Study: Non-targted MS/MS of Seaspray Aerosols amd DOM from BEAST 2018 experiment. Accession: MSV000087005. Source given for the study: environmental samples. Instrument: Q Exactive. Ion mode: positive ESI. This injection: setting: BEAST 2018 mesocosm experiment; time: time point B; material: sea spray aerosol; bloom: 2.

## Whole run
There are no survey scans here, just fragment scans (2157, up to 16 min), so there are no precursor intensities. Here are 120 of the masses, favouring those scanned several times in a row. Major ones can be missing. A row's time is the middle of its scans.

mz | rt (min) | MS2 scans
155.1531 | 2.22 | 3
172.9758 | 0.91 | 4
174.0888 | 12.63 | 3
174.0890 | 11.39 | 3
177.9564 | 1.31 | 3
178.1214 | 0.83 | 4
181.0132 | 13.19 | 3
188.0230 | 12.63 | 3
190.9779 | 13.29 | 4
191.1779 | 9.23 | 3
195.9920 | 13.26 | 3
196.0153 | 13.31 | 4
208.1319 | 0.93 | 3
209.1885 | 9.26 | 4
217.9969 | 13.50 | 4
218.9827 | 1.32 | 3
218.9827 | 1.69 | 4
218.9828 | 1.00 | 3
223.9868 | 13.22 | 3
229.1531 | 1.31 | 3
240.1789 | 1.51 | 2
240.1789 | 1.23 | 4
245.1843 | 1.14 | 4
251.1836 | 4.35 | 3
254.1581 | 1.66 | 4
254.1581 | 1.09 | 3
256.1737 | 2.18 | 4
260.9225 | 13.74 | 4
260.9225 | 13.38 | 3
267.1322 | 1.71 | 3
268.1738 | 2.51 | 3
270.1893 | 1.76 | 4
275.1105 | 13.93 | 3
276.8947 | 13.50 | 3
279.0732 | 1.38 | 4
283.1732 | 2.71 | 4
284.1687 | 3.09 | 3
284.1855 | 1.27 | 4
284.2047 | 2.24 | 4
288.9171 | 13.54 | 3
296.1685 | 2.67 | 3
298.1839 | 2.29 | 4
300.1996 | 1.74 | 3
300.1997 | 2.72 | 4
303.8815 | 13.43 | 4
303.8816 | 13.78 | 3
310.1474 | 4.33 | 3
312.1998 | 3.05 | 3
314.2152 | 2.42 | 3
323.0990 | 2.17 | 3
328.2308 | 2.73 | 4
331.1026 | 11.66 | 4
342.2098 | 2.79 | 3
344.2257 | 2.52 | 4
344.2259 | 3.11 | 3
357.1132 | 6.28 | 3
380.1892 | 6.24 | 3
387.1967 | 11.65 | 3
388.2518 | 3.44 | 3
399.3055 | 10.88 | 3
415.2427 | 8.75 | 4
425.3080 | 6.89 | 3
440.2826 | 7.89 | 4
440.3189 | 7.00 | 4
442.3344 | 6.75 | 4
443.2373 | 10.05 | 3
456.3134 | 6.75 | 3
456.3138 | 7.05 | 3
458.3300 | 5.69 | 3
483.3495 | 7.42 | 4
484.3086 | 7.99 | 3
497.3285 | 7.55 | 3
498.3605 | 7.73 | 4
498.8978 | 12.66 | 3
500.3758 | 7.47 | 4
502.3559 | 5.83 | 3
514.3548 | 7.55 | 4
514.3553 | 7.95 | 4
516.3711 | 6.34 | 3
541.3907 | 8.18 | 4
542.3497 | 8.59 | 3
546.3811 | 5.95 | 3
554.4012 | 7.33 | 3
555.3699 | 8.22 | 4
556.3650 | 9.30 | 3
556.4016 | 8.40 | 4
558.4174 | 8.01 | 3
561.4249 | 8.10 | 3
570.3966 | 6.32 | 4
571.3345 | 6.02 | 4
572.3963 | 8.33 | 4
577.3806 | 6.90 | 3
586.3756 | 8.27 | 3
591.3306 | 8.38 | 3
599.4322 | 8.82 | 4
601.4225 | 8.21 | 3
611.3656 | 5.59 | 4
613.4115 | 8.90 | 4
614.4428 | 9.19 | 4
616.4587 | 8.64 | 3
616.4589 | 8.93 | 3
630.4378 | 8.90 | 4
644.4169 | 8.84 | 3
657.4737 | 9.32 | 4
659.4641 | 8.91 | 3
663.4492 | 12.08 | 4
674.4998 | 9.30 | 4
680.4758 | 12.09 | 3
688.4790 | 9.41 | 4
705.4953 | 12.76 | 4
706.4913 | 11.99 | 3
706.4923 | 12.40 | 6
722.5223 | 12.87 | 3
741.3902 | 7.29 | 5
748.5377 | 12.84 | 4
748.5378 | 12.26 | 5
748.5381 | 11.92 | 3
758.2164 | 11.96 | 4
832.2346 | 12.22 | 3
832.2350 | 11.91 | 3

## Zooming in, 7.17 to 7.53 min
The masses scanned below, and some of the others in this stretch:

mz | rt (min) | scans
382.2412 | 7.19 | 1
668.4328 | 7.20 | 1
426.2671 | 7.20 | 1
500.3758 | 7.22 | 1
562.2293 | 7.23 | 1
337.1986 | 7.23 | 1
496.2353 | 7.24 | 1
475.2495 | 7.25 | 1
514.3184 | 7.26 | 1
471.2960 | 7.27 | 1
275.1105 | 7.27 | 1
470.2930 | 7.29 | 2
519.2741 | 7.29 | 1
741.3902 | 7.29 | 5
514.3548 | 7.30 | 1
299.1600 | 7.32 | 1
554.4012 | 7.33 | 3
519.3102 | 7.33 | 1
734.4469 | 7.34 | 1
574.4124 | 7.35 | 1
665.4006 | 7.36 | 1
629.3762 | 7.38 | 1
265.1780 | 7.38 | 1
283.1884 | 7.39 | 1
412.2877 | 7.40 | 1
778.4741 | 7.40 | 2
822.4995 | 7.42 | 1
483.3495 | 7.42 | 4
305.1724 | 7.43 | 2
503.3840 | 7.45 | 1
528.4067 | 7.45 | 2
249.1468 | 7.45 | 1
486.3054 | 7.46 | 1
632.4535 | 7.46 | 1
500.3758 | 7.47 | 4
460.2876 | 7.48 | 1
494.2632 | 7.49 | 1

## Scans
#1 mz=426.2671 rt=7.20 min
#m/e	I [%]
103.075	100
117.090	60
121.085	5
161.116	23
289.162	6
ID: Likely formula C19H36O9 ([M+NH4]+, ion C19H40NO9+). Confidence 0.99.
Peaks: m/z 161.116 C8H17O3+; m/z 121.085 C5H13O3+; m/z 117.090 C6H13O2+; m/z 103.075 C5H11O2+

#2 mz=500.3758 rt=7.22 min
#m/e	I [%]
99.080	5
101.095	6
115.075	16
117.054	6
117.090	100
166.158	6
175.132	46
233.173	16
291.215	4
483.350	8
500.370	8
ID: Likely PPG (8), CC(O)COC(C)COC(C)COC(C)COC(C)COC(C)COC(C)COC(C)CO (C24H50O9, [M+NH4]+). Confidence 0.77. Likely class: Organooxygen compounds.
Possible structures for C24H50O9 [M+NH4]+ (probability): PPG (8), CC(O)COC(C)COC(C)COC(C)COC(C)COC(C)COC(C)COC(C)CO 77%; OCCCOCCCOCCCOCCCOCCCOCCCOCCCOCCCO 5%; CC(O)COC(C)COC(C)COC(C)COCC(C)OCC(C)OCC(C)OCC(C)O 4%; not listed 14%
Peaks: m/z 483.350 C24H51O9+ (NH3 lost); m/z 233.173 C12H25O4+; m/z 175.132 C9H19O3+; m/z 166.158 C11H20N+; m/z 117.090 C6H13O2+; m/z 117.054 C5H9O3+; m/z 115.075 C6H11O2+; m/z 101.095 C6H13O+; m/z 99.080 C6H11O+

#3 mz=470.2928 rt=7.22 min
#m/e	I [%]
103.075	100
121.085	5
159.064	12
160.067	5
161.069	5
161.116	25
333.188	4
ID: Likely formula C21H40O10 ([M+NH4]+, ion C21H44NO10+). A better scan would help confirm this. Confidence 0.92.
Peaks: m/z 161.116 C8H17O3+; m/z 159.064 C7H11O4+; m/z 121.085 C5H13O3+; m/z 103.075 C5H11O2+

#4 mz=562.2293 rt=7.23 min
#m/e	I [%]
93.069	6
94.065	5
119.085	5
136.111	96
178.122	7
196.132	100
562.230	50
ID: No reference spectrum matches. Ranked ion formulas (unconfirmed): C21H40NO16+ 0.44. Small ions: 136.111 C9H14N+, 94.065 C6H8N+, 93.069 C7H9+.

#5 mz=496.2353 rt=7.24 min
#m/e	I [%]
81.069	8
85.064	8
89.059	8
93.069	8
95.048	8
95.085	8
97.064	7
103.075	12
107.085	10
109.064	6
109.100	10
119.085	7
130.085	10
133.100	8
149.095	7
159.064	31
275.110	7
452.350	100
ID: Likely formula C21H34O12 ([M+NH4]+, ion C21H38NO12+).

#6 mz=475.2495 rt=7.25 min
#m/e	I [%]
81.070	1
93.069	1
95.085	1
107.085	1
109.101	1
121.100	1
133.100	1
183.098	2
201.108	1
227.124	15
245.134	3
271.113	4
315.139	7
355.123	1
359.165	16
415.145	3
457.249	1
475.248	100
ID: Appears at about the same time as scan 3, and the two masses fit one molecule, C21H40O10, as [M+NH4]+ there and [M+Na]+ here. From this scan alone: Best ion formula, uncertain: C22H36N4NaO6+. This spectrum alone may not be enough to confirm it. Confidence 0.67.
Peaks: m/z 475.248 C22H36N4NaO6+ precursor; m/z 359.165 C16H24N4NaO4+; m/z 315.139 C13H21N3O6+•; m/z 271.113 C11H20NaO6+; m/z 245.134 C10H22NaO5+; m/z 227.124 C10H20NaO4+; m/z 201.108 C8H18NaO4+; m/z 183.098 C8H16NaO3+; m/z 133.100 C10H13+; m/z 121.100 C9H13+; m/z 109.101 C8H13+; m/z 107.085 C8H11+; m/z 95.085 C7H11+; m/z 93.069 C7H9+; m/z 81.070 C6H9+

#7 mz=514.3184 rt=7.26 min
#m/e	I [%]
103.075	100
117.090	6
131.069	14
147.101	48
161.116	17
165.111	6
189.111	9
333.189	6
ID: Likely formula C23H44O11 ([M+NH4]+, ion C23H48NO11+). Confidence 0.97.
Peaks: m/z 189.111 C9H17O4+; m/z 165.111 C7H17O4+; m/z 161.116 C8H17O3+; m/z 147.101 C7H15O3+; m/z 131.069 C6H11O3+; m/z 117.090 C6H13O2+; m/z 103.075 C5H11O2+

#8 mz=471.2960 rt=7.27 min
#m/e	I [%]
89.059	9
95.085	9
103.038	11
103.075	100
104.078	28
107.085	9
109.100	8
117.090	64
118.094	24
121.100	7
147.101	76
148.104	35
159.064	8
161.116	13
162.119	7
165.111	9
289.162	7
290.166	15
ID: Likely formula C21H40O10 ([M+NH4]+, ion C21H44NO10+). What was isolated is the M+1 isotope of that ion. Confidence 0.91.

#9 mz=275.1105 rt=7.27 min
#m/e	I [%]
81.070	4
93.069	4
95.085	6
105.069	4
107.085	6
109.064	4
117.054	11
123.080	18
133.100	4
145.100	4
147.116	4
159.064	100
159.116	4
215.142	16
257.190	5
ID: Best ion formula, uncertain: C12H19O7+. Confidence 0.70.
Possible structures for C12H18O7 [M+H]+ (probability): 2,3-diacetyloxypropyl 4-oxopentanoate, CC(=O)CCC(=O)OCC(COC(C)=O)OC(C)=O 17%; CC(=O)CCC(=O)OC(COC(C)=O)COC(C)=O (in silico) 9%; not listed 74%
Peaks: m/z 159.064 C7H11O4+; m/z 145.100 C11H13+; m/z 133.100 C10H13+; m/z 123.080 C8H11O+; m/z 117.054 C5H9O3+; m/z 109.064 C7H9O+; m/z 107.085 C8H11+; m/z 105.069 C8H9+; m/z 95.085 C7H11+; m/z 93.069 C7H9+; m/z 81.070 C6H9+

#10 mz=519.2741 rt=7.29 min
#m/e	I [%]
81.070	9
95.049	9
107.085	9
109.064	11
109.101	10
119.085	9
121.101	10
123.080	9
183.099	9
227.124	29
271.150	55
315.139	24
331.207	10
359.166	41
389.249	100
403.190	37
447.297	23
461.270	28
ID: Appears at about the same time as scan 7, and together they fit one molecule, C23H44O11, as [M+NH4]+ there and [M+Na]+ here. So this ion is probably C23H44NaO11+.
Peaks: m/z 461.270 C21H42NaO9+ (C2H2O2 lost); m/z 403.190 C17H32NaO9+; m/z 389.249 C18H38NaO7+; m/z 359.166 C15H28NaO8+; m/z 331.207 C15H32NaO6+; m/z 315.139 C13H24NaO7+; m/z 271.150 C12H24NaO5+; m/z 227.124 C10H20NaO4+; m/z 183.099 C8H16NaO3+; m/z 123.080 C8H11O+; m/z 121.101 C9H13+; m/z 119.085 C9H11+; m/z 109.101 C8H13+; m/z 109.064 C7H9O+; m/z 107.085 C8H11+; m/z 95.049 C6H7O+; m/z 81.070 C6H9+

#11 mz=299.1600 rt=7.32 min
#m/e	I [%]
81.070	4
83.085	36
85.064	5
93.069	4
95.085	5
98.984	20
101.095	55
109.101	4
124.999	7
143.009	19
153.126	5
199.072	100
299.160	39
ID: Likely Bis(2-butoxyethyl) hydrogen phosphate, CCCCOCCOP(=O)(O)OCCOCCCC or a close isomer (C12H27O6P, [M+H]+). Confidence 0.82.
Possible structures for C12H27O6P [M+H]+ (probability): Bis(2-butoxyethyl) hydrogen phosphate, CCCCOCCOP(=O)(O)OCCOCCCC 15%; not listed 85%
Peaks: m/z 299.160 C12H28O6P+ precursor; m/z 199.072 C6H16O5P+; m/z 153.126 C10H17O+; m/z 143.009 C2H8O5P+; m/z 124.999 C2H6O4P+; m/z 109.101 C8H13+; m/z 101.095 C6H13O+; m/z 98.984 H4O4P+; m/z 95.085 C7H11+; m/z 93.069 C7H9+; m/z 85.064 C5H9O+; m/z 83.085 C6H11+; m/z 81.070 C6H9+

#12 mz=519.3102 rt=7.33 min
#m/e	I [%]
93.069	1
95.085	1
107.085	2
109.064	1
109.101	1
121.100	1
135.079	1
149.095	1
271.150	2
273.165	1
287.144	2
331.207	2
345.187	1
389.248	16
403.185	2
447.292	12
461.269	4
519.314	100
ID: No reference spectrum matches. No formula scored well. Small ions: 149.095 C10H13O+, 135.079 C9H11O+, 121.100 C9H13+, 109.101 C8H13+, 109.064 C7H9O+, 107.085 C8H11+, 95.085 C7H11+, 93.069 C7H9+.

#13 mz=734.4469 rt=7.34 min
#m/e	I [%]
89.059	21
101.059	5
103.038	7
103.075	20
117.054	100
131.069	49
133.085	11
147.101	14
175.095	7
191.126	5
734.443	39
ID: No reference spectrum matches. Ranked ion formulas (unconfirmed): C33H68NO16+ 0.20. Small ions: 147.101 C7H15O3+, 133.085 C6H13O3+, 131.069 C6H11O3+, 117.054 C5H9O3+, 103.075 C5H11O2+, 103.038 C4H7O3+, 101.059 C5H9O2+, 89.059 C4H9O2+.

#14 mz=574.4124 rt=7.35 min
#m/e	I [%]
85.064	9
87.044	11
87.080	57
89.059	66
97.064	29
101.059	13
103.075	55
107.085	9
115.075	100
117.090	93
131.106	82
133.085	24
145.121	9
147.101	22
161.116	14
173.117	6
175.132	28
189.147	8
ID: Likely formula C27H56O11 ([M+NH4]+, ion C27H60NO11+). Confidence 0.93.
Possible structures for C27H56O11 [M+NH4]+ (probability): CCCCOCCOCCOCCOCCOCCOCCOCCOCCOCCOCCOCCC 16%; CCCCOCCOCCOCCOCCOCCOCCOCCOCCOCCOCCOC(C)C 7%; not listed 77%
Peaks: m/z 189.147 C10H21O3+; m/z 175.132 C9H19O3+; m/z 161.116 C8H17O3+; m/z 147.101 C7H15O3+; m/z 145.121 C8H17O2+; m/z 133.085 C6H13O3+; m/z 131.106 C7H15O2+; m/z 117.090 C6H13O2+; m/z 115.075 C6H11O2+; m/z 107.085 C8H11+; m/z 103.075 C5H11O2+; m/z 101.059 C5H9O2+; m/z 97.064 C6H9O+; m/z 89.059 C4H9O2+; m/z 87.080 C5H11O+; m/z 87.044 C4H7O2+; m/z 85.064 C5H9O+

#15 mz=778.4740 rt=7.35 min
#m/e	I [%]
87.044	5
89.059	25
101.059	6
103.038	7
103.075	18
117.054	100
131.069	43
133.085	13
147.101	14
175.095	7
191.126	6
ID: Likely formula C35H68O17 ([M+NH4]+, ion C35H72NO17+). Confidence 0.98.
Possible structures for C35H68O17 [M+NH4]+ (probability): COC(=O)CCOCCOCCOCCOCCOCCOCCOCCOCCOCCOCCOCCOCCOCCC(=O)OC(C)(C)C 29%; CCOC(=O)CCOCCOCCOCCOCCOCCOCCOCCOCCOCCOCCOCCOCCOCC(=O)OC(C)(C)C 15%; CCOC(=O)COCCOCCOCCOCCOCCOCCOCCOCCOCCOCCOCCOCCOCCC(=O)OC(C)(C)C (in silico) 4%; not listed 52%
Peaks: m/z 191.126 C9H19O4+; m/z 175.095 C8H15O4+; m/z 147.101 C7H15O3+; m/z 133.085 C6H13O3+; m/z 131.069 C6H11O3+; m/z 117.054 C5H9O3+; m/z 103.075 C5H11O2+; m/z 103.038 C4H7O3+; m/z 101.059 C5H9O2+; m/z 89.059 C4H9O2+; m/z 87.044 C4H7O2+

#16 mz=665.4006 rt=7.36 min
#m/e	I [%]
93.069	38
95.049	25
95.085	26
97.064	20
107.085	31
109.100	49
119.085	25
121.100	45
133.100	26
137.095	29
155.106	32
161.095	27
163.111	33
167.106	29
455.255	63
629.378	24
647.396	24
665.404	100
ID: Best ion formula, uncertain: C40H57O8+. Confidence 0.79.
Peaks: m/z 665.404 C40H57O8+ precursor; m/z 629.378 C40H53O6+ (2 H2O lost); m/z 167.106 C10H15O2+; m/z 163.111 C11H15O+; m/z 161.095 C11H13O+; m/z 155.106 C9H15O2+; m/z 137.095 C9H13O+; m/z 133.100 C10H13+; m/z 121.100 C9H13+; m/z 119.085 C9H11+; m/z 109.100 C8H13+; m/z 107.085 C8H11+; m/z 97.064 C6H9O+; m/z 95.085 C7H11+; m/z 95.049 C6H7O+; m/z 93.069 C7H9+

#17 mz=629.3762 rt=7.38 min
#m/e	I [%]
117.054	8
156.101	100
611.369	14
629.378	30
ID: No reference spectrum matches. No formula scored well. Small ions: 156.101 C8H14NO2+, 117.054 C5H9O3+.

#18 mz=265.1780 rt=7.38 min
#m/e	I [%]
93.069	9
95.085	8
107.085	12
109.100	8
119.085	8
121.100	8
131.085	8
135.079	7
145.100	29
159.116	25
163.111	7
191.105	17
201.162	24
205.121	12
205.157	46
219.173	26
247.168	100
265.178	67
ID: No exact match. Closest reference: parthenolide, C=C1C(=O)OC2C1CCC(C)=CCCC1(C)OC21 ([M+H]+ 249.1485), shifted by +16.0313 (+CH4). That gives C16H24O3 ([M+H]+). The scaffold is a hypothesis.
Peaks: m/z 265.178 C16H25O3+ precursor; m/z 247.168 C16H23O2+ (H2O lost); m/z 219.173 C15H23O+ (CH2O2 lost); m/z 205.157 C14H21O+ (C2H4O2 lost); m/z 205.121 C13H17O2+ (C3H8O lost); m/z 201.162 C15H21+ (CH2O2 + H2O lost); m/z 191.105 C12H15O2+ (C4H10O lost); m/z 163.111 C11H15O+; m/z 159.116 C12H15+; m/z 145.100 C11H13+; m/z 131.085 C10H11+; m/z 121.100 C9H13+; m/z 119.085 C9H11+; m/z 109.100 C8H13+; m/z 107.085 C8H11+; m/z 95.085 C7H11+; m/z 93.069 C7H9+

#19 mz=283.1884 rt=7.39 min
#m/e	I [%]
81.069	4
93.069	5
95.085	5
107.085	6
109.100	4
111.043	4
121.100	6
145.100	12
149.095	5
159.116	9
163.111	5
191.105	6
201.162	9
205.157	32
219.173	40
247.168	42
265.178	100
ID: Likely formula C16H26O4 ([M+H]+, ion C16H27O4+). Confidence 0.98.
Peaks: m/z 265.178 C16H25O3+ (H2O lost); m/z 247.168 C16H23O2+ (2 H2O lost); m/z 219.173 C15H23O+ (CH2O2 + H2O lost); m/z 205.157 C14H21O+ (C2H6O3 lost); m/z 201.162 C15H21+; m/z 163.111 C11H15O+; m/z 149.095 C10H13O+; m/z 145.100 C11H13+; m/z 121.100 C9H13+; m/z 111.043 C6H7O2+; m/z 109.100 C8H13+; m/z 107.085 C8H11+; m/z 95.085 C7H11+; m/z 93.069 C7H9+; m/z 81.069 C6H9+

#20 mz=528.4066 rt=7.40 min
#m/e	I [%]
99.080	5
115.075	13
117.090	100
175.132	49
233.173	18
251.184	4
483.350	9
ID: Likely formula C26H54O9 ([M+NH4]+, ion C26H58NO9+). Confidence 0.87. Likely class: Organooxygen compounds.
Possible structures for C26H54O9 [M+NH4]+ (probability): CCOCC(C)OCC(C)OCC(C)OCC(C)OCC(C)OCC(C)OCC(C)OCC(C)O 24%; CCOC(C)COC(C)COC(C)COC(C)COC(C)COC(C)COC(C)COC(C)CO 15%; not listed 61%
Peaks: m/z 483.350 C24H51O9+ (C2H7N lost); m/z 251.184 C12H27O5+; m/z 233.173 C12H25O4+; m/z 175.132 C9H19O3+; m/z 117.090 C6H13O2+; m/z 115.075 C6H11O2+; m/z 99.080 C6H11O+

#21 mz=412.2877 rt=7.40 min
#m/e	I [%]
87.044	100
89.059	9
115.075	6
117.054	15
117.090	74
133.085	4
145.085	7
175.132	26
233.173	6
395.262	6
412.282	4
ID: Likely formula C19H38O8 ([M+NH4]+, ion C19H42NO8+). Confidence 0.94.
Possible structures for C19H38O8 [M+NH4]+ (probability): CC(O)COC(C)COC(C)COC(C)COC(C)COC(C)COC=O (in silico) 14%; CC(COC(C)COC(C)COC(C)COC(C)COC(C)CO)OC=O (in silico) 6%; not listed 80%
Peaks: m/z 395.262 C19H39O8+ (NH3 lost); m/z 233.173 C12H25O4+; m/z 175.132 C9H19O3+; m/z 145.085 C7H13O3+; m/z 133.085 C6H13O3+; m/z 117.090 C6H13O2+; m/z 117.054 C5H9O3+; m/z 115.075 C6H11O2+; m/z 89.059 C4H9O2+; m/z 87.044 C4H7O2+

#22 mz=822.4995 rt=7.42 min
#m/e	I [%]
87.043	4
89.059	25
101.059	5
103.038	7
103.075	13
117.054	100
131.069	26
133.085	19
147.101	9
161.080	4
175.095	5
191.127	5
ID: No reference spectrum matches. No formula scored well. Small ions: 147.101 C7H15O3+, 133.085 C6H13O3+, 131.069 C6H11O3+, 117.054 C5H9O3+, 103.075 C5H11O2+, 103.038 C4H7O3+, 101.059 C5H9O2+, 89.059 C4H9O2+.

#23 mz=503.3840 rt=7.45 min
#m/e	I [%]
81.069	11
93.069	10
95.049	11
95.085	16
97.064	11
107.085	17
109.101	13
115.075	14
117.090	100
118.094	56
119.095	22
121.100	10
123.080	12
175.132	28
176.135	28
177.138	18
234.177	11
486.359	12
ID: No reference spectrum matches. No formula scored well. Small ions: 123.080 C8H11O+, 121.100 C9H13+, 117.090 C6H13O2+, 115.075 C6H11O2+, 109.101 C8H13+, 107.085 C8H11+, 97.064 C6H9O+, 95.085 C7H11+, 95.049 C6H7O+, 93.069 C7H9+, 81.069 C6H9+.

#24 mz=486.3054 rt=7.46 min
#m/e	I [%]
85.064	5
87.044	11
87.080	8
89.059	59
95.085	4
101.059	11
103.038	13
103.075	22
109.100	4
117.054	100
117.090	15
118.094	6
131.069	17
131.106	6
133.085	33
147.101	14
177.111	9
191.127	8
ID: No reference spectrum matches. No formula scored well. Small ions: 147.101 C7H15O3+, 133.085 C6H13O3+, 131.106 C7H15O2+, 131.069 C6H11O3+, 117.090 C6H13O2+, 117.054 C5H9O3+, 103.075 C5H11O2+, 103.038 C4H7O3+, 101.059 C5H9O2+, 89.059 C4H9O2+, 87.080 C5H11O+, 87.044 C4H7O2+.

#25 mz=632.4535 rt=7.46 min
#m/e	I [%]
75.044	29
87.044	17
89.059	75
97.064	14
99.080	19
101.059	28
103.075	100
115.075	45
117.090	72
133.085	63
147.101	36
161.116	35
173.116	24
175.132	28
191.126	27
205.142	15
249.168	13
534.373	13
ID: Likely formula C30H62O12 ([M+NH4]+, ion C30H66NO12+). Confidence 0.97.
Peaks: m/z 249.168 C12H25O5+; m/z 205.142 C10H21O4+; m/z 191.126 C9H19O4+; m/z 175.132 C9H19O3+; m/z 173.116 C9H17O3+; m/z 161.116 C8H17O3+; m/z 147.101 C7H15O3+; m/z 133.085 C6H13O3+; m/z 117.090 C6H13O2+; m/z 115.075 C6H11O2+; m/z 103.075 C5H11O2+; m/z 101.059 C5H9O2+; m/z 99.080 C6H11O+; m/z 97.064 C6H9O+; m/z 89.059 C4H9O2+; m/z 87.044 C4H7O2+; m/z 75.044 C3H7O2+

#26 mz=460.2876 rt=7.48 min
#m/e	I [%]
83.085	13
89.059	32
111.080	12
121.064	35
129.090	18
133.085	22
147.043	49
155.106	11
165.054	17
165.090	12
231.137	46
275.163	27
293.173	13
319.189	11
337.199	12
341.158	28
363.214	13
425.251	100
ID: Likely formula C23H38O8 ([M+NH4]+, ion C23H42NO8+). Confidence 0.97.
Peaks: m/z 425.251 C23H37O7+ (H2O + NH3 lost); m/z 363.214 C21H31O5+; m/z 231.137 C15H19O2+; m/z 165.090 C10H13O2+; m/z 165.054 C9H9O3+; m/z 155.106 C9H15O2+; m/z 147.043 C9H7O2+; m/z 133.085 C6H13O3+; m/z 129.090 C7H13O2+; m/z 121.064 C8H9O+; m/z 111.080 C7H11O+; m/z 89.059 C4H9O2+; m/z 83.085 C6H11+

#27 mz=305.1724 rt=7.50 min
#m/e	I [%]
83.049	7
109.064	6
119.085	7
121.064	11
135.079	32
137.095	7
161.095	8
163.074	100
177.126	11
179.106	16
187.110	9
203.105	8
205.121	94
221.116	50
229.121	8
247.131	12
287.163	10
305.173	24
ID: The ion is C18H25O4+. Confidence 1.00.
Peaks: m/z 305.173 C18H25O4+ precursor; m/z 287.163 C18H23O3+ (H2O lost); m/z 247.131 C15H19O3+ (C3H6O lost); m/z 229.121 C15H17O2+ (C3H8O2 lost); m/z 221.116 C13H17O3+ (C5H8O lost); m/z 205.121 C13H17O2+; m/z 203.105 C13H15O2+; m/z 187.110 C13H15O+; m/z 179.106 C11H15O2+; m/z 177.126 C12H17O+; m/z 163.074 C10H11O2+; m/z 161.095 C11H13O+; m/z 137.095 C9H13O+; m/z 135.079 C9H11O+; m/z 121.064 C8H9O+; m/z 119.085 C9H11+; m/z 109.064 C7H9O+; m/z 83.049 C5H7O+

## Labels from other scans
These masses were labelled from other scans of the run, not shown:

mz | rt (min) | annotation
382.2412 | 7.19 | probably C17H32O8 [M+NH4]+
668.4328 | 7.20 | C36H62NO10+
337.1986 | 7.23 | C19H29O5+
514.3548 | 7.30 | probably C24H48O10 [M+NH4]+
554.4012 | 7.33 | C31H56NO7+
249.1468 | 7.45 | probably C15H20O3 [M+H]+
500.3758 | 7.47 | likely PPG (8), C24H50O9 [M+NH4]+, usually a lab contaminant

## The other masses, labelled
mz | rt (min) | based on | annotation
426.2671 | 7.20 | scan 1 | probably C19H36O9 [M+NH4]+
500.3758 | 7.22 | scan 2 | likely PPG (8), C24H50O9 [M+NH4]+, usually a lab contaminant
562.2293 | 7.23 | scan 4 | unknown
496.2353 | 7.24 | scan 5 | probably C21H34O12 [M+NH4]+
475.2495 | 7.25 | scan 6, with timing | tentatively C22H36N4NaO6+, though it may just be [M+Na]+ of the molecule that gives 470.2930 (C21H40O10)
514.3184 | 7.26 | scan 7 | probably C23H44O11 [M+NH4]+
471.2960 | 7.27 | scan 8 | perhaps an isotope peak of C21H44NO10+
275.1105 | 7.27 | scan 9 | tentatively C12H19O7+
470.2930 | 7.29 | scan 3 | probably C21H40O10 [M+NH4]+
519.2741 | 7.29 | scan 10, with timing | probably [M+Na]+ of the molecule that gives 514.3184 (C23H44O11)
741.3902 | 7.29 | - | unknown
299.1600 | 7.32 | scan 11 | likely Bis(2-butoxyethyl) hydrogen phosphate or an isomer, C12H27O6P [M+H]+, usually a lab contaminant
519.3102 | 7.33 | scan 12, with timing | probably [M+Na]+ of the molecule that gives 514.3548 (C24H48O10)
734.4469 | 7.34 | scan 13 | unknown
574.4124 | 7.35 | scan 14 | probably C27H56O11 [M+NH4]+, in a PEG-type series, so probably a contaminant
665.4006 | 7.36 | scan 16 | tentatively C40H57O8+
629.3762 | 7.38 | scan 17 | unknown
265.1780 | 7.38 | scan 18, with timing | probably [M+H-H2O]+ of the molecule that gives 283.1884 (C16H26O4)
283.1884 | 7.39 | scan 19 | probably C16H26O4 [M+H]+
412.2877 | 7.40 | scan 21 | probably C19H38O8 [M+NH4]+
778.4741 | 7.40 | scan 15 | probably C35H68O17 [M+NH4]+
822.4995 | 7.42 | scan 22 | unknown
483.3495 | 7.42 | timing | probably [M+H]+ of the molecule that gives 500.3758 (likely PPG (8)), usually a lab contaminant
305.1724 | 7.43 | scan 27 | C18H25O4+
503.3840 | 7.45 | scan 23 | unknown
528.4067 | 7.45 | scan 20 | probably C26H54O9 [M+NH4]+
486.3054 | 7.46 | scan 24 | unknown
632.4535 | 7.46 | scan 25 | probably C30H62O12 [M+NH4]+
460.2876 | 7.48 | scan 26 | probably C23H38O8 [M+NH4]+
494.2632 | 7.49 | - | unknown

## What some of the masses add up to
- At 7.26 min, 2 masses probably come from one molecule, C23H44O11: 514.3184 [M+NH4]+ and 519.2741 [M+Na]+.
- At 7.30 min, 2 masses probably come from one molecule, C24H48O10: 514.3548 [M+NH4]+ and 519.3102 [M+Na]+.
- At 7.39 min, 2 masses probably come from one molecule, C16H26O4: 283.1884 [M+H]+ and 265.1780 [M+H-H2O]+.
- At 7.47 min, 2 masses probably come from one molecule, likely PPG (8) (C24H50O9), usually a lab contaminant: 500.3758 [M+NH4]+ and 483.3495 [M+H]+.